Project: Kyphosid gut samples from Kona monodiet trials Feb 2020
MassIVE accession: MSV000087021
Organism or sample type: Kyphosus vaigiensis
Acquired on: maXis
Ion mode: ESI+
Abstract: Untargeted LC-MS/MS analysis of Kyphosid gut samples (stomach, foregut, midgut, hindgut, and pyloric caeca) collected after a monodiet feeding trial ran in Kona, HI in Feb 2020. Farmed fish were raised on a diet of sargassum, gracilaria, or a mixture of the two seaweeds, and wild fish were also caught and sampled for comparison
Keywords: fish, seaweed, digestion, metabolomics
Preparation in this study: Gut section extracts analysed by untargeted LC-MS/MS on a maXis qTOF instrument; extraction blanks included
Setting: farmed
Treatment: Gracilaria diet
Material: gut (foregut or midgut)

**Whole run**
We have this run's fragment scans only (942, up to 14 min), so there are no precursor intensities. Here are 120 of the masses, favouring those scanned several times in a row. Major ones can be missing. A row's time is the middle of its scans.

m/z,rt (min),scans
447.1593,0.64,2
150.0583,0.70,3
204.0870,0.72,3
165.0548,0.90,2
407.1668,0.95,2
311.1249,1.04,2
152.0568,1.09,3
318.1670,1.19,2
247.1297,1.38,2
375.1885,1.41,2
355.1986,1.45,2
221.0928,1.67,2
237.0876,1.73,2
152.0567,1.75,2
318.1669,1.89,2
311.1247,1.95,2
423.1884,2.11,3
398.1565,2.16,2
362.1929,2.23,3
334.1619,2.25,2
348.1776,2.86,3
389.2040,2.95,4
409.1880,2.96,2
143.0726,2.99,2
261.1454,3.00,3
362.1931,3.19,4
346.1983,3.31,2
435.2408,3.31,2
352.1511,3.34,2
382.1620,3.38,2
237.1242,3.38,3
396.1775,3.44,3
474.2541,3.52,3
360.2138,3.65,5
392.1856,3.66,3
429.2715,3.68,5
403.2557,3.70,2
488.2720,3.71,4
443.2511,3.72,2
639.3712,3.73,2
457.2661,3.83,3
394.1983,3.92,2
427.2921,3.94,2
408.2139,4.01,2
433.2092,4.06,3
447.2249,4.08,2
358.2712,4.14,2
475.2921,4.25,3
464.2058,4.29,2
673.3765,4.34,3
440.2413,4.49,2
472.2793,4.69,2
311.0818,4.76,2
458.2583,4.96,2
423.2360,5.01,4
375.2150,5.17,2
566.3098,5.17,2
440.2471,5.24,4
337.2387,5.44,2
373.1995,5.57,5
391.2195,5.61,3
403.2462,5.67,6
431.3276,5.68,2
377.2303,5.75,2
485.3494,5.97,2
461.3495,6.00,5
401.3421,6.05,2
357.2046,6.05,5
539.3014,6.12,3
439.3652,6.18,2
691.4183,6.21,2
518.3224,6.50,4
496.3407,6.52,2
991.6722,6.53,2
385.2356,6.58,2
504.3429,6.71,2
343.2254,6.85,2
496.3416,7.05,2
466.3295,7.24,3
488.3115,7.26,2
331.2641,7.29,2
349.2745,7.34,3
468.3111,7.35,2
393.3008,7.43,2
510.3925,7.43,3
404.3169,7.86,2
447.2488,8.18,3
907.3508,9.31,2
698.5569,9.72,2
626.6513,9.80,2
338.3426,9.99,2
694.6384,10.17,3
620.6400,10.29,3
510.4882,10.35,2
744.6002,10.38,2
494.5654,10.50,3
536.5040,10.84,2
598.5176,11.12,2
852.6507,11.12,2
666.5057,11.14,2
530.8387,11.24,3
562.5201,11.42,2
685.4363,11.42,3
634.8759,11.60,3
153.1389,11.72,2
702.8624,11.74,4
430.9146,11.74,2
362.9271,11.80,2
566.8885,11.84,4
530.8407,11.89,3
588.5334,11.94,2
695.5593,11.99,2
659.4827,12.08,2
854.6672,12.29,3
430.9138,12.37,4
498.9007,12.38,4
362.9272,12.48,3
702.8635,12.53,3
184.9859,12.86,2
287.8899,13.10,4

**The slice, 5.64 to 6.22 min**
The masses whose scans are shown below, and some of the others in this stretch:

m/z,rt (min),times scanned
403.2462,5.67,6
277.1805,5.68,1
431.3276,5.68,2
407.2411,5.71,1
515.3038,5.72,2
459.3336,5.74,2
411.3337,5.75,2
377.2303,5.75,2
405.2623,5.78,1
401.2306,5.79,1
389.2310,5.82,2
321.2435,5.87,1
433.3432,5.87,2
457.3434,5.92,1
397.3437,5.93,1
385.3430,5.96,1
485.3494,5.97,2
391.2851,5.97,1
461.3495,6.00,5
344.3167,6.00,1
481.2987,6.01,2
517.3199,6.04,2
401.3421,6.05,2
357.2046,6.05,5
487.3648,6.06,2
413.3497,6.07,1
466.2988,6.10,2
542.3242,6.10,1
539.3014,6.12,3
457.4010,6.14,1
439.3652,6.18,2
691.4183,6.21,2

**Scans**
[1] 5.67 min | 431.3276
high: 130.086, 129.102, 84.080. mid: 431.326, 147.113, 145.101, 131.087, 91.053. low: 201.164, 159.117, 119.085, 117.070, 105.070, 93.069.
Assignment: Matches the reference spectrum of FA 20:5 amide of lysine: C26H42N2O3, ion [M+H]+. Double-bond position and branching are not determined. Class: N-acyl amide.
Peak formulas, by exact mass:
m/z 431.326 precursor
m/z 159.117 C12H15+
m/z 147.113 C6H15N2O2+
m/z 145.101 C11H13+
m/z 130.086 C6H12NO2+
m/z 129.102 C6H13N2O+
m/z 119.085 C9H11+
m/z 117.070 C9H9+
m/z 105.070 C8H9+
m/z 93.069 C7H9+
m/z 91.053 C7H7+
m/z 84.080 C5H10N+

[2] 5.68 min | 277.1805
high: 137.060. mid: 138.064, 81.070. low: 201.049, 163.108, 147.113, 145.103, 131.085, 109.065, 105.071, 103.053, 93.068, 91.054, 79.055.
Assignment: Composition C17H25O3+; not identified further. Another ion of the same compound would help confirm this.
Peak formulas, by exact mass:
m/z 137.060 C8H9O2+
m/z 131.085 C10H11+
m/z 109.065 C7H9O+
m/z 103.053 C8H7+
m/z 91.054 C7H7+
m/z 81.070 C6H9+

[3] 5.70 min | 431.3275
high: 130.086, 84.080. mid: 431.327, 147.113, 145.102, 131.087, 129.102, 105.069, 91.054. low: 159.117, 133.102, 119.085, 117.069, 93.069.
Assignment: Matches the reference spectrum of FA 20:5 amide of lysine: C26H42N2O3, ion [M+H]+. Compound class: N-acyl amide.
Peak formulas, by exact mass:
m/z 431.327 precursor
m/z 159.117 C12H15+
m/z 147.113 C6H15N2O2+
m/z 145.102 C11H13+
m/z 133.102 C10H13+
m/z 130.086 C6H12NO2+
m/z 129.102 C6H13N2O+
m/z 119.085 C9H11+
m/z 117.069 C9H9+
m/z 105.069 C8H9+
m/z 93.069 C7H9+
m/z 91.054 C7H7+
m/z 84.080 C5H10N+

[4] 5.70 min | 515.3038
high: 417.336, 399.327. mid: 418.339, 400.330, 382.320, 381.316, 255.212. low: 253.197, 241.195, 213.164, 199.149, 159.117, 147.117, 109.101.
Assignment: Composition C27H47O7S+; not identified further. Class: Steroids and steroid derivatives.
Peak formulas, by exact mass:
m/z 417.336 C27H45O3+ (H2O4S lost)
m/z 399.327 C24H47O2S+
m/z 253.197 C16H29S+
m/z 241.195 C18H25+
m/z 213.164 C16H21+
m/z 159.117 C12H15+
m/z 147.117 C11H15+
m/z 109.101 C8H13+

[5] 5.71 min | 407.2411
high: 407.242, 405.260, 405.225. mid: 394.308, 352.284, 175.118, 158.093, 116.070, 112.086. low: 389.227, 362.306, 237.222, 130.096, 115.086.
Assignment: Low-mass fragments fit 130.096 C5H12N3O+, 116.070 C5H10NO2+, 115.086 C5H11N2O+, 112.086 C5H10N3+. Formula: undetermined. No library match.

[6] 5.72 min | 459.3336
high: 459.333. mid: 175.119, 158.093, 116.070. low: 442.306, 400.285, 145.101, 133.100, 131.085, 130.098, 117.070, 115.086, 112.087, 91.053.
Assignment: C26H43N4O3+; most likely C26H42N4O3 as [M+H]+. No structure assigned. Class: Carboxylic acids and derivatives.
Peak formulas, by exact mass:
m/z 442.306 C26H40N3O3+ (NH3 lost)
m/z 400.285 C25H38NO3+ (CH5N3 lost)
m/z 175.119 C6H15N4O2+
m/z 158.093 C6H12N3O2+
m/z 145.101 C11H13+
m/z 131.085 C10H11+
m/z 130.098 C5H12N3O+
m/z 116.070 C5H10NO2+
m/z 115.086 C5H11N2O+
m/z 112.087 C5H10N3+
m/z 91.053 C7H7+

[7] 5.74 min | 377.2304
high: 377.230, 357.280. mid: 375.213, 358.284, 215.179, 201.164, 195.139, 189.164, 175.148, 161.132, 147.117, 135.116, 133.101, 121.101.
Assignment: C20H34NaO5+; most likely C20H34O5 as [M+Na]+. No structure assigned. A better scan would help confirm this.
Chance of each structure for C20H34O5 [M+Na]+:
dinoprost, CCCCCC(O)C=CC1C(O)CC(O)C1CC=CCCCC(=O)O, p=0.18
13,14-dihydro-15-keto-PGF2alpha (LMFA03010027), CCCCCC(=O)CCC1C(O)CC(O)C1CC=CCCCC(=O)O, p=0.05
other, p=0.77
Peak formulas, by exact mass:
m/z 377.230 precursor
m/z 215.179 C16H23+
m/z 201.164 C15H21+
m/z 189.164 C14H21+
m/z 175.148 C13H19+
m/z 161.132 C12H17+
m/z 147.117 C11H15+
m/z 135.116 C10H15+
m/z 133.101 C10H13+
m/z 121.101 C9H13+

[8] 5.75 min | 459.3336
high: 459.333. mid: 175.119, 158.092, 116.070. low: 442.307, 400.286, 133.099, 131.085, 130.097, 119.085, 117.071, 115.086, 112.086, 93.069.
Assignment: C26H43N4O3+; most likely C26H42N4O3 as [M+H]+. No structure assigned. Class: Carboxylic acids and derivatives.
Peak formulas, by exact mass:
m/z 459.333 precursor
m/z 442.307 C26H40N3O3+ (NH3 lost)
m/z 400.286 C25H38NO3+ (CH5N3 lost)
m/z 175.119 C6H15N4O2+
m/z 158.092 C6H12N3O2+
m/z 131.085 C10H11+
m/z 130.097 C5H12N3O+
m/z 119.085 C9H11+
m/z 116.070 C5H10NO2+
m/z 115.086 C5H11N2O+
m/z 112.086 C5H10N3+
m/z 93.069 C7H9+

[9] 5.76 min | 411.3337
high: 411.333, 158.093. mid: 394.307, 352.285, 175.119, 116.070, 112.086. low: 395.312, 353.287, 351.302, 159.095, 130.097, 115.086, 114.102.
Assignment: C22H43N4O3+; most likely C22H42N4O3 as [M+H]+. No structure assigned. Class: Carboxylic acids and derivatives.
Peak formulas, by exact mass:
m/z 411.333 precursor
m/z 394.307 C22H40N3O3+ (NH3 lost)
m/z 352.285 C21H38NO3+ (CH5N3 lost)
m/z 175.119 C6H15N4O2+
m/z 158.093 C6H12N3O2+
m/z 130.097 C5H12N3O+
m/z 116.070 C5H10NO2+
m/z 115.086 C5H11N2O+
m/z 114.102 C5H12N3+
m/z 112.086 C5H10N3+

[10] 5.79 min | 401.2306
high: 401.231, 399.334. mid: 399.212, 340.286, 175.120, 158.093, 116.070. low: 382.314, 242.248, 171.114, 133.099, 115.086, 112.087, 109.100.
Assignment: Composition C22H34NaO5+; not identified further. A better scan would help confirm this.

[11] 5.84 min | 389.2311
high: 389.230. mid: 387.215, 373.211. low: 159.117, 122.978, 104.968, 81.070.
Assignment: Tentative composition C21H34NaO5+. Another ion of the same compound would help confirm this.

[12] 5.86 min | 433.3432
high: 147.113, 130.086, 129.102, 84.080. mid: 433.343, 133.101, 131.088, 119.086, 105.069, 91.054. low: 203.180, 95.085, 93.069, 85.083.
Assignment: Lipid FA 20:4 amide of lysine (C26H44N2O3, [M+H]+); chains and positions are not fixed.
Peak formulas, by exact mass:
m/z 433.343 precursor
m/z 147.113 C6H15N2O2+
m/z 133.101 C10H13+
m/z 130.086 C6H12NO2+
m/z 129.102 C6H13N2O+
m/z 119.086 C9H11+
m/z 105.069 C8H9+
m/z 95.085 C7H11+
m/z 93.069 C7H9+
m/z 91.054 C7H7+
m/z 84.080 C5H10N+

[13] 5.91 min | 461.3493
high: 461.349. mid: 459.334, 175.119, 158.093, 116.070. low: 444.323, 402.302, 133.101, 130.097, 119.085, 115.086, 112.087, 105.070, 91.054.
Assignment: FA 20:4 amide of arginine, C26H44N4O3, [M+H]+ (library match). Class: N-acyl amide.
Peak formulas, by exact mass:
m/z 461.349 precursor
m/z 175.119 C6H15N4O2+
m/z 158.093 C6H12N3O2+
m/z 133.101 C10H13+
m/z 130.097 C5H12N3O+
m/z 119.085 C9H11+
m/z 116.070 C5H10NO2+
m/z 115.086 C5H11N2O+
m/z 112.087 C5H10N3+
m/z 105.070 C8H9+
m/z 91.054 C7H7+

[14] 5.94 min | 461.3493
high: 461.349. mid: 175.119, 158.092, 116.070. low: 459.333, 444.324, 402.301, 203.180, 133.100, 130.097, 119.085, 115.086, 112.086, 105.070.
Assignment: FA 20:4 amide of arginine, C26H44N4O3, [M+H]+ (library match). Double-bond position and branching are not determined. Compound class: N-acyl amide.
Peak formulas, by exact mass:
m/z 461.349 precursor
m/z 402.301 C25H40NO3+ (CH5N3 lost)
m/z 203.180 C15H23+
m/z 175.119 C6H15N4O2+
m/z 158.092 C6H12N3O2+
m/z 133.100 C10H13+
m/z 130.097 C5H12N3O+
m/z 119.085 C9H11+
m/z 116.070 C5H10NO2+
m/z 115.086 C5H11N2O+
m/z 112.086 C5H10N3+
m/z 105.070 C8H9+

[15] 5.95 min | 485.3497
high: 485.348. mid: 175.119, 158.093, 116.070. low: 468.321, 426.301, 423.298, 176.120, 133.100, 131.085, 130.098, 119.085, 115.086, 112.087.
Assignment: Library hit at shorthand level: FA 22:6 amide of arginine | C28H44N4O3 | [M+H]+. The chain is known only by its carbons and double bonds. (N-acyl amide).
Peak formulas, by exact mass:
m/z 485.348 precursor
m/z 468.321 C28H42N3O3+ (NH3 lost)
m/z 426.301 C27H40NO3+ (CH5N3 lost)
m/z 175.119 C6H15N4O2+
m/z 158.093 C6H12N3O2+
m/z 133.100 C10H13+
m/z 131.085 C10H11+
m/z 130.098 C5H12N3O+
m/z 119.085 C9H11+
m/z 116.070 C5H10NO2+
m/z 115.086 C5H11N2O+
m/z 112.087 C5H10N3+

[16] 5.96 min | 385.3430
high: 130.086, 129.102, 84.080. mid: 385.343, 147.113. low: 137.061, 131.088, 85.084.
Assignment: [M+H]+, C22H44N2O3, CCCCCCCCCCCCCCCC(=O)NC(CCCCN)C(=O)O, Lys-C16:0 [level 2] The isomer CCCCCCCCCCCCCCCC(=O)NCCCCC(N)C(=O)O fits about as well. Class: Carboxylic acids and derivatives.
Peak formulas, by exact mass:
m/z 385.343 precursor
m/z 147.113 C6H15N2O2+
m/z 130.086 C6H12NO2+
m/z 129.102 C6H13N2O+
m/z 84.080 C5H10N+

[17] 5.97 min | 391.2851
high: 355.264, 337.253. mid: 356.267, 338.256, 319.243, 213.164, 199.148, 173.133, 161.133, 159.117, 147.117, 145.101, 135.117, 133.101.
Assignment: C24H39O4+; most likely C24H38O4 as [M+H]+. No structure assigned. Class: Steroids and steroid derivatives.
Chance of each structure for C24H38O4 [M+H]+:
3beta,6beta-Dihydroxychol-4-en-24-oic Acid, CC(CCC(=O)O)C1CCC2C3CC(O)C4=CC(O)CCC4(C)C3CCC12C, p=0.06
3beta,7beta-Dihydroxychol-5-en-24-oic Acid, CC(CCC(=O)O)C1CCC2C3C(O)C=C4CC(O)CCC4(C)C3CCC12C, p=0.06
other, p=0.88
Peak formulas, by exact mass:
m/z 355.264 C24H35O2+ (2 H2O lost)
m/z 337.253 C24H33O+ (3 H2O lost)
m/z 199.148 C15H19+
m/z 173.133 C13H17+
m/z 161.133 C12H17+
m/z 159.117 C12H15+
m/z 147.117 C11H15+
m/z 145.101 C11H13+
m/z 135.117 C10H15+
m/z 133.101 C10H13+

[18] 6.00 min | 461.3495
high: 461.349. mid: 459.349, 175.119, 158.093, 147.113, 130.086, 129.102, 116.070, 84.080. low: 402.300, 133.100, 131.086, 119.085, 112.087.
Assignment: Tentative: FA 20:4 amide of arginine (C26H44N4O3, [M+H]+). Compound class: N-acyl amide.
Peak formulas, by exact mass:
m/z 461.349 precursor
m/z 402.300 C25H40NO3+ (CH5N3 lost)
m/z 175.119 C6H15N4O2+
m/z 158.093 C6H12N3O2+
m/z 147.113 C6H15N2O2+
m/z 133.100 C10H13+
m/z 119.085 C9H11+
m/z 116.070 C5H10NO2+
m/z 112.087 C5H10N3+

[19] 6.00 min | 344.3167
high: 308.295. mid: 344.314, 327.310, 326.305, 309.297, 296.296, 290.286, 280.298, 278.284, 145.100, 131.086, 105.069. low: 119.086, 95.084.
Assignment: C20H42NO3+; most likely C20H41NO3 as [M+H]+. No structure assigned.
Peak formulas, by exact mass:
m/z 344.314 precursor
m/z 326.305 C20H40NO2+ (H2O lost)
m/z 308.295 C20H38NO+ (2 H2O lost)
m/z 280.298 C19H38N+ (CH2O2 + H2O lost)
m/z 278.284 C19H36N+
m/z 145.100 C11H13+
m/z 131.086 C10H11+
m/z 119.086 C9H11+
m/z 105.069 C8H9+

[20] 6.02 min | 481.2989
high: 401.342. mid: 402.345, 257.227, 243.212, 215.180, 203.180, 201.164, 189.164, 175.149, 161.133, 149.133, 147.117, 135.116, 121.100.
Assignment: C27H45O5S+; most likely C27H48O7S as [M+H-2H2O]+. No structure assigned. Class: Steroids and steroid derivatives.
Peak formulas, by exact mass:
m/z 401.342 C27H45O2+ (SO3 lost)
m/z 215.180 C16H23+
m/z 203.180 C15H23+
m/z 201.164 C15H21+
m/z 189.164 C14H21+
m/z 161.133 C12H17+
m/z 149.133 C11H17+
m/z 147.117 C11H15+
m/z 135.116 C10H15+
m/z 121.100 C9H13+

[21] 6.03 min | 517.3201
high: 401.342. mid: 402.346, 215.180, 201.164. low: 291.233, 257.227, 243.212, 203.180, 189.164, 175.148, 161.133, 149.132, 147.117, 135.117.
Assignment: Comes out with scan 20, and the two masses fit one molecule, C27H48O7S, as [M+H-2H2O]+ there and [M+H]+ here. That would make the ion C27H49O7S+.
Chance of each structure for C27H48O7S [M+H]+:
CC(CO)CCCC(C)C1CCC2C3C(O)CC4C(O)C(OS(=O)(=O)O)CCC4(C)C3CCC12C, p=0.07
CC(CCCC(CO)COS(=O)(=O)O)C1CCC2C3C(O)CC4CC(O)CCC4(C)C3CCC12C (in silico), p=0.07
CC(CCCC(C)C1CCC2C3C(O)CC4C(O)C(O)CCC4(C)C3CCC12C)COS(=O)(=O)O, p=0.05
other, p=0.81
Peak formulas, by exact mass:
m/z 401.342 C24H49O2S+
m/z 215.180 C16H23+
m/z 203.180 C15H23+
m/z 201.164 C15H21+
m/z 189.164 C14H21+
m/z 175.148 C13H19+
m/z 161.133 C12H17+
m/z 149.132 C11H17+
m/z 147.117 C11H15+
m/z 135.117 C10H15+

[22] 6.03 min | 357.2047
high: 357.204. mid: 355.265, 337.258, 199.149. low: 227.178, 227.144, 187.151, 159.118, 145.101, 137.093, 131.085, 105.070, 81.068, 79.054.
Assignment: Tentative composition C20H30NaO4+.

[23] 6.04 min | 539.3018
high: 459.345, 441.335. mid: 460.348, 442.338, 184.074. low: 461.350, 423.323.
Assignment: C27H48NaO7S+; most likely C27H48O7S as [M+Na]+. No structure assigned. Class: Steroids and steroid derivatives. A better scan would help confirm this.
Peak formulas, by exact mass:
m/z 459.345 C27H48NaO4+ (SO3 lost)
m/z 441.335 C27H46NaO3+ (H2O4S lost)

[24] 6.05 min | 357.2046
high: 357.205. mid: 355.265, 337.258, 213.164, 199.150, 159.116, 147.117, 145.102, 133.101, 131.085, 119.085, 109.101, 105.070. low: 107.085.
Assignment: C20H30NaO4+; most likely C20H30O4 as [M+Na]+. No structure assigned.
Peak formulas, by exact mass:
m/z 357.205 precursor
m/z 213.164 C16H21+
m/z 159.116 C12H15+
m/z 147.117 C11H15+
m/z 133.101 C10H13+
m/z 131.085 C10H11+
m/z 119.085 C9H11+
m/z 109.101 C8H13+
m/z 107.085 C8H11+
m/z 105.070 C8H9+

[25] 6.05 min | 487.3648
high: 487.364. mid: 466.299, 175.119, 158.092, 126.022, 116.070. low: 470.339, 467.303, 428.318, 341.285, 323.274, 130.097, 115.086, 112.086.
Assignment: C28H47N4O3+; most likely C28H46N4O3 as [M+H]+. No structure assigned. Class: Carboxylic acids and derivatives.
Peak formulas, by exact mass:
m/z 487.364 precursor
m/z 470.339 C28H44N3O3+ (NH3 lost)
m/z 175.119 C6H15N4O2+
m/z 158.092 C6H12N3O2+
m/z 130.097 C5H12N3O+
m/z 116.070 C5H10NO2+
m/z 115.086 C5H11N2O+
m/z 112.086 C5H10N3+

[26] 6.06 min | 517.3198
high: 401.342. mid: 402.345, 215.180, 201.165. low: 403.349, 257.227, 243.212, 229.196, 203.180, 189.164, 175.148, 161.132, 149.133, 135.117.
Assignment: Elutes with scan 20, and the two masses fit one molecule, C27H48O7S, as [M+H-2H2O]+ there and [M+H]+ here. The ion is then C27H49O7S+.
Chance of each structure for C27H48O7S [M+H]+:
CC(CO)CCCC(C)C1CCC2C3C(O)CC4C(O)C(OS(=O)(=O)O)CCC4(C)C3CCC12C, p=0.07
CC(CCCC(CO)COS(=O)(=O)O)C1CCC2C3C(O)CC4CC(O)CCC4(C)C3CCC12C (in silico), p=0.07
CC(CCCC(C)C1CCC2C3C(O)CC4C(O)C(O)CCC4(C)C3CCC12C)COS(=O)(=O)O, p=0.05
other, p=0.81
Peak formulas, by exact mass:
m/z 401.342 C24H49O2S+
m/z 257.227 C19H29+
m/z 203.180 C15H23+
m/z 189.164 C14H21+
m/z 175.148 C13H19+
m/z 161.132 C12H17+
m/z 149.133 C11H17+
m/z 135.117 C10H15+

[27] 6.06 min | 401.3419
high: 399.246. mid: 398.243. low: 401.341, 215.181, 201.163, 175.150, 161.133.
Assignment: Composition C27H45O2+; not identified further. A better scan would help confirm this. Some main peaks are unassigned, so the spectrum may be mixed.

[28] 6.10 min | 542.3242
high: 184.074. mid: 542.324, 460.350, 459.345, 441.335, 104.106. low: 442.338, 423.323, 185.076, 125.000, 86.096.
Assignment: [M+H]+ of LPC 20:5, C28H48NO7P (rule-based lipid annotation).
Peak formulas, by exact mass:
m/z 542.324 precursor
m/z 184.074 C5H15NO4P+
m/z 125.000 C2H6O4P+
m/z 104.106 C5H14NO+
m/z 86.096 C5H12N+

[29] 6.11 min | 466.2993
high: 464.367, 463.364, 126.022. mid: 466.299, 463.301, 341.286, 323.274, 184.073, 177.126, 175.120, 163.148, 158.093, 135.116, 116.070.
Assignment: Tentative composition C26H44NO4S+. Class: Steroids and steroid derivatives.
Peak formulas, by exact mass:
m/z 466.299 precursor
m/z 341.286 C21H41OS+
m/z 323.274 C24H35+
m/z 177.126 C12H17O+
m/z 163.148 C12H19+
m/z 135.116 C10H15+
m/z 126.022 C2H8NO3S+
m/z 116.070 C5H10NO2+

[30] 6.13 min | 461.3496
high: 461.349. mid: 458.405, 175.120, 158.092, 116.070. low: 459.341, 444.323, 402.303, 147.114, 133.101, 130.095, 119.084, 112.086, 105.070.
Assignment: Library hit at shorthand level: FA 20:4 amide of arginine | C26H44N4O3 | [M+H]+. The chain is known only by its carbons and double bonds. Belongs to N-acyl amide.
Peak formulas, by exact mass:
m/z 461.349 precursor
m/z 158.092 C6H12N3O2+
m/z 133.101 C10H13+
m/z 119.084 C9H11+
m/z 116.070 C5H10NO2+
m/z 112.086 C5H10N3+
m/z 105.070 C8H9+

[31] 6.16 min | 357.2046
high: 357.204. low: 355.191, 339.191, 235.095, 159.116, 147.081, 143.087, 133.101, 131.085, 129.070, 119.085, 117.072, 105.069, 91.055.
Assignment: Composition C20H30NaO4+; not identified further.
Peak formulas, by exact mass:
m/z 357.204 precursor
m/z 339.191 C20H28NaO3+ (H2O lost)
m/z 235.095 C13H15O4+
m/z 159.116 C12H15+
m/z 147.081 C10H11O+
m/z 133.101 C10H13+
m/z 131.085 C10H11+
m/z 129.070 C10H9+
m/z 119.085 C9H11+
m/z 105.069 C8H9+

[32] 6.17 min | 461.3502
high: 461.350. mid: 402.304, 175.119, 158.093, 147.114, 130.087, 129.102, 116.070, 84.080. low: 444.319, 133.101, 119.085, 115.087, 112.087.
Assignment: Likely the lipid FA 20:4 amide of arginine (C26H44N4O3, [M+H]+).
Peak formulas, by exact mass:
m/z 444.319 C26H42N3O3+ (NH3 lost)
m/z 175.119 C6H15N4O2+
m/z 158.093 C6H12N3O2+
m/z 133.101 C10H13+
m/z 130.087 C6H12NO2+
m/z 129.102 C6H13N2O+
m/z 119.085 C9H11+
m/z 116.070 C5H10NO2+
m/z 115.087 C5H11N2O+
m/z 112.087 C5H10N3+
m/z 84.080 C5H10N+

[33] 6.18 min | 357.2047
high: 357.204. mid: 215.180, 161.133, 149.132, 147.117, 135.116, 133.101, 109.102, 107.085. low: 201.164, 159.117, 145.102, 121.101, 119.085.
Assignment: C20H30NaO4+; most likely C20H30O4 as [M+Na]+. No structure assigned.
Peak formulas, by exact mass:
m/z 357.204 precursor
m/z 201.164 C15H21+
m/z 161.133 C12H17+
m/z 149.132 C11H17+
m/z 147.117 C11H15+
m/z 135.116 C10H15+
m/z 133.101 C10H13+
m/z 121.101 C9H13+
m/z 119.085 C9H11+
m/z 109.102 C8H13+
m/z 107.085 C8H11+

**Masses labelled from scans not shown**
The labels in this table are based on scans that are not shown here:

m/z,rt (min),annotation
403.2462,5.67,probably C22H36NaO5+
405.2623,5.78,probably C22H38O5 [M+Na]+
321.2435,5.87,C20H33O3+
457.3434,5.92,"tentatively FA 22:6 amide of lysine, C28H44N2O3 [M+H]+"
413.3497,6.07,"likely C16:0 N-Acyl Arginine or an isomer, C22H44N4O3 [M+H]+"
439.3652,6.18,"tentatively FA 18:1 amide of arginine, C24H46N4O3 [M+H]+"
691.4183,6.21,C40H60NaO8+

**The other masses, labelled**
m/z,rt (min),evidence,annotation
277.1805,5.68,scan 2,probably C17H25O3+
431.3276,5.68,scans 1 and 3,"putatively FA 20:5 amide of lysine, C26H42N2O3 [M+H]+"
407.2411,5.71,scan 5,unknown
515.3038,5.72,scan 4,C27H47O7S+
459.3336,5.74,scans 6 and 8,probably C26H42N4O3 [M+H]+
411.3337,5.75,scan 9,probably C22H42N4O3 [M+H]+
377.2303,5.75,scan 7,probably C20H34O5 [M+Na]+
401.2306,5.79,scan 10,probably C22H34NaO5+
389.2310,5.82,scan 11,tentatively C21H34NaO5+
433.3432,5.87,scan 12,"FA 20:4 amide of lysine, C26H44N2O3 [M+H]+"
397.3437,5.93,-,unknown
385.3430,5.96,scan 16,"putatively Lys-C16:0 or an isomer, C22H44N2O3 [M+H]+"
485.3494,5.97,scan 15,"putatively FA 22:6 amide of arginine, C28H44N4O3 [M+H]+"
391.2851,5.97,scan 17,probably C24H38O4 [M+H]+
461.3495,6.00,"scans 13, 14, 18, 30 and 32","putatively FA 20:4 amide of arginine, C26H44N4O3 [M+H]+"
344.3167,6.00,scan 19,probably C20H41NO3 [M+H]+
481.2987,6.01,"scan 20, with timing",probably [M+H-2H2O]+ of the molecule that gives 517.3199 (C27H48O7S)
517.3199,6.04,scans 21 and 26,probably C27H48O7S [M+H]+
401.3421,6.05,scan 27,probably C27H45O2+ (the spectrum may be mixed)
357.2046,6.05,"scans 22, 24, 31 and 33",probably C20H30O4 [M+Na]+
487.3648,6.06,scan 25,probably C28H46N4O3 [M+H]+
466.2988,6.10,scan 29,tentatively C26H44NO4S+
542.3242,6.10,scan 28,"LPC 20:5, C28H48NO7P [M+H]+"
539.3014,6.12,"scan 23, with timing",probably [M+Na]+ of the molecule that gives 517.3199 (C27H48O7S)
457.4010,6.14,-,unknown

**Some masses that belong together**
- At 6.04 min, 3 masses probably come from one molecule, C27H48O7S: 517.3199 [M+H]+, 539.3014 [M+Na]+ and 481.2987 [M+H-2H2O]+.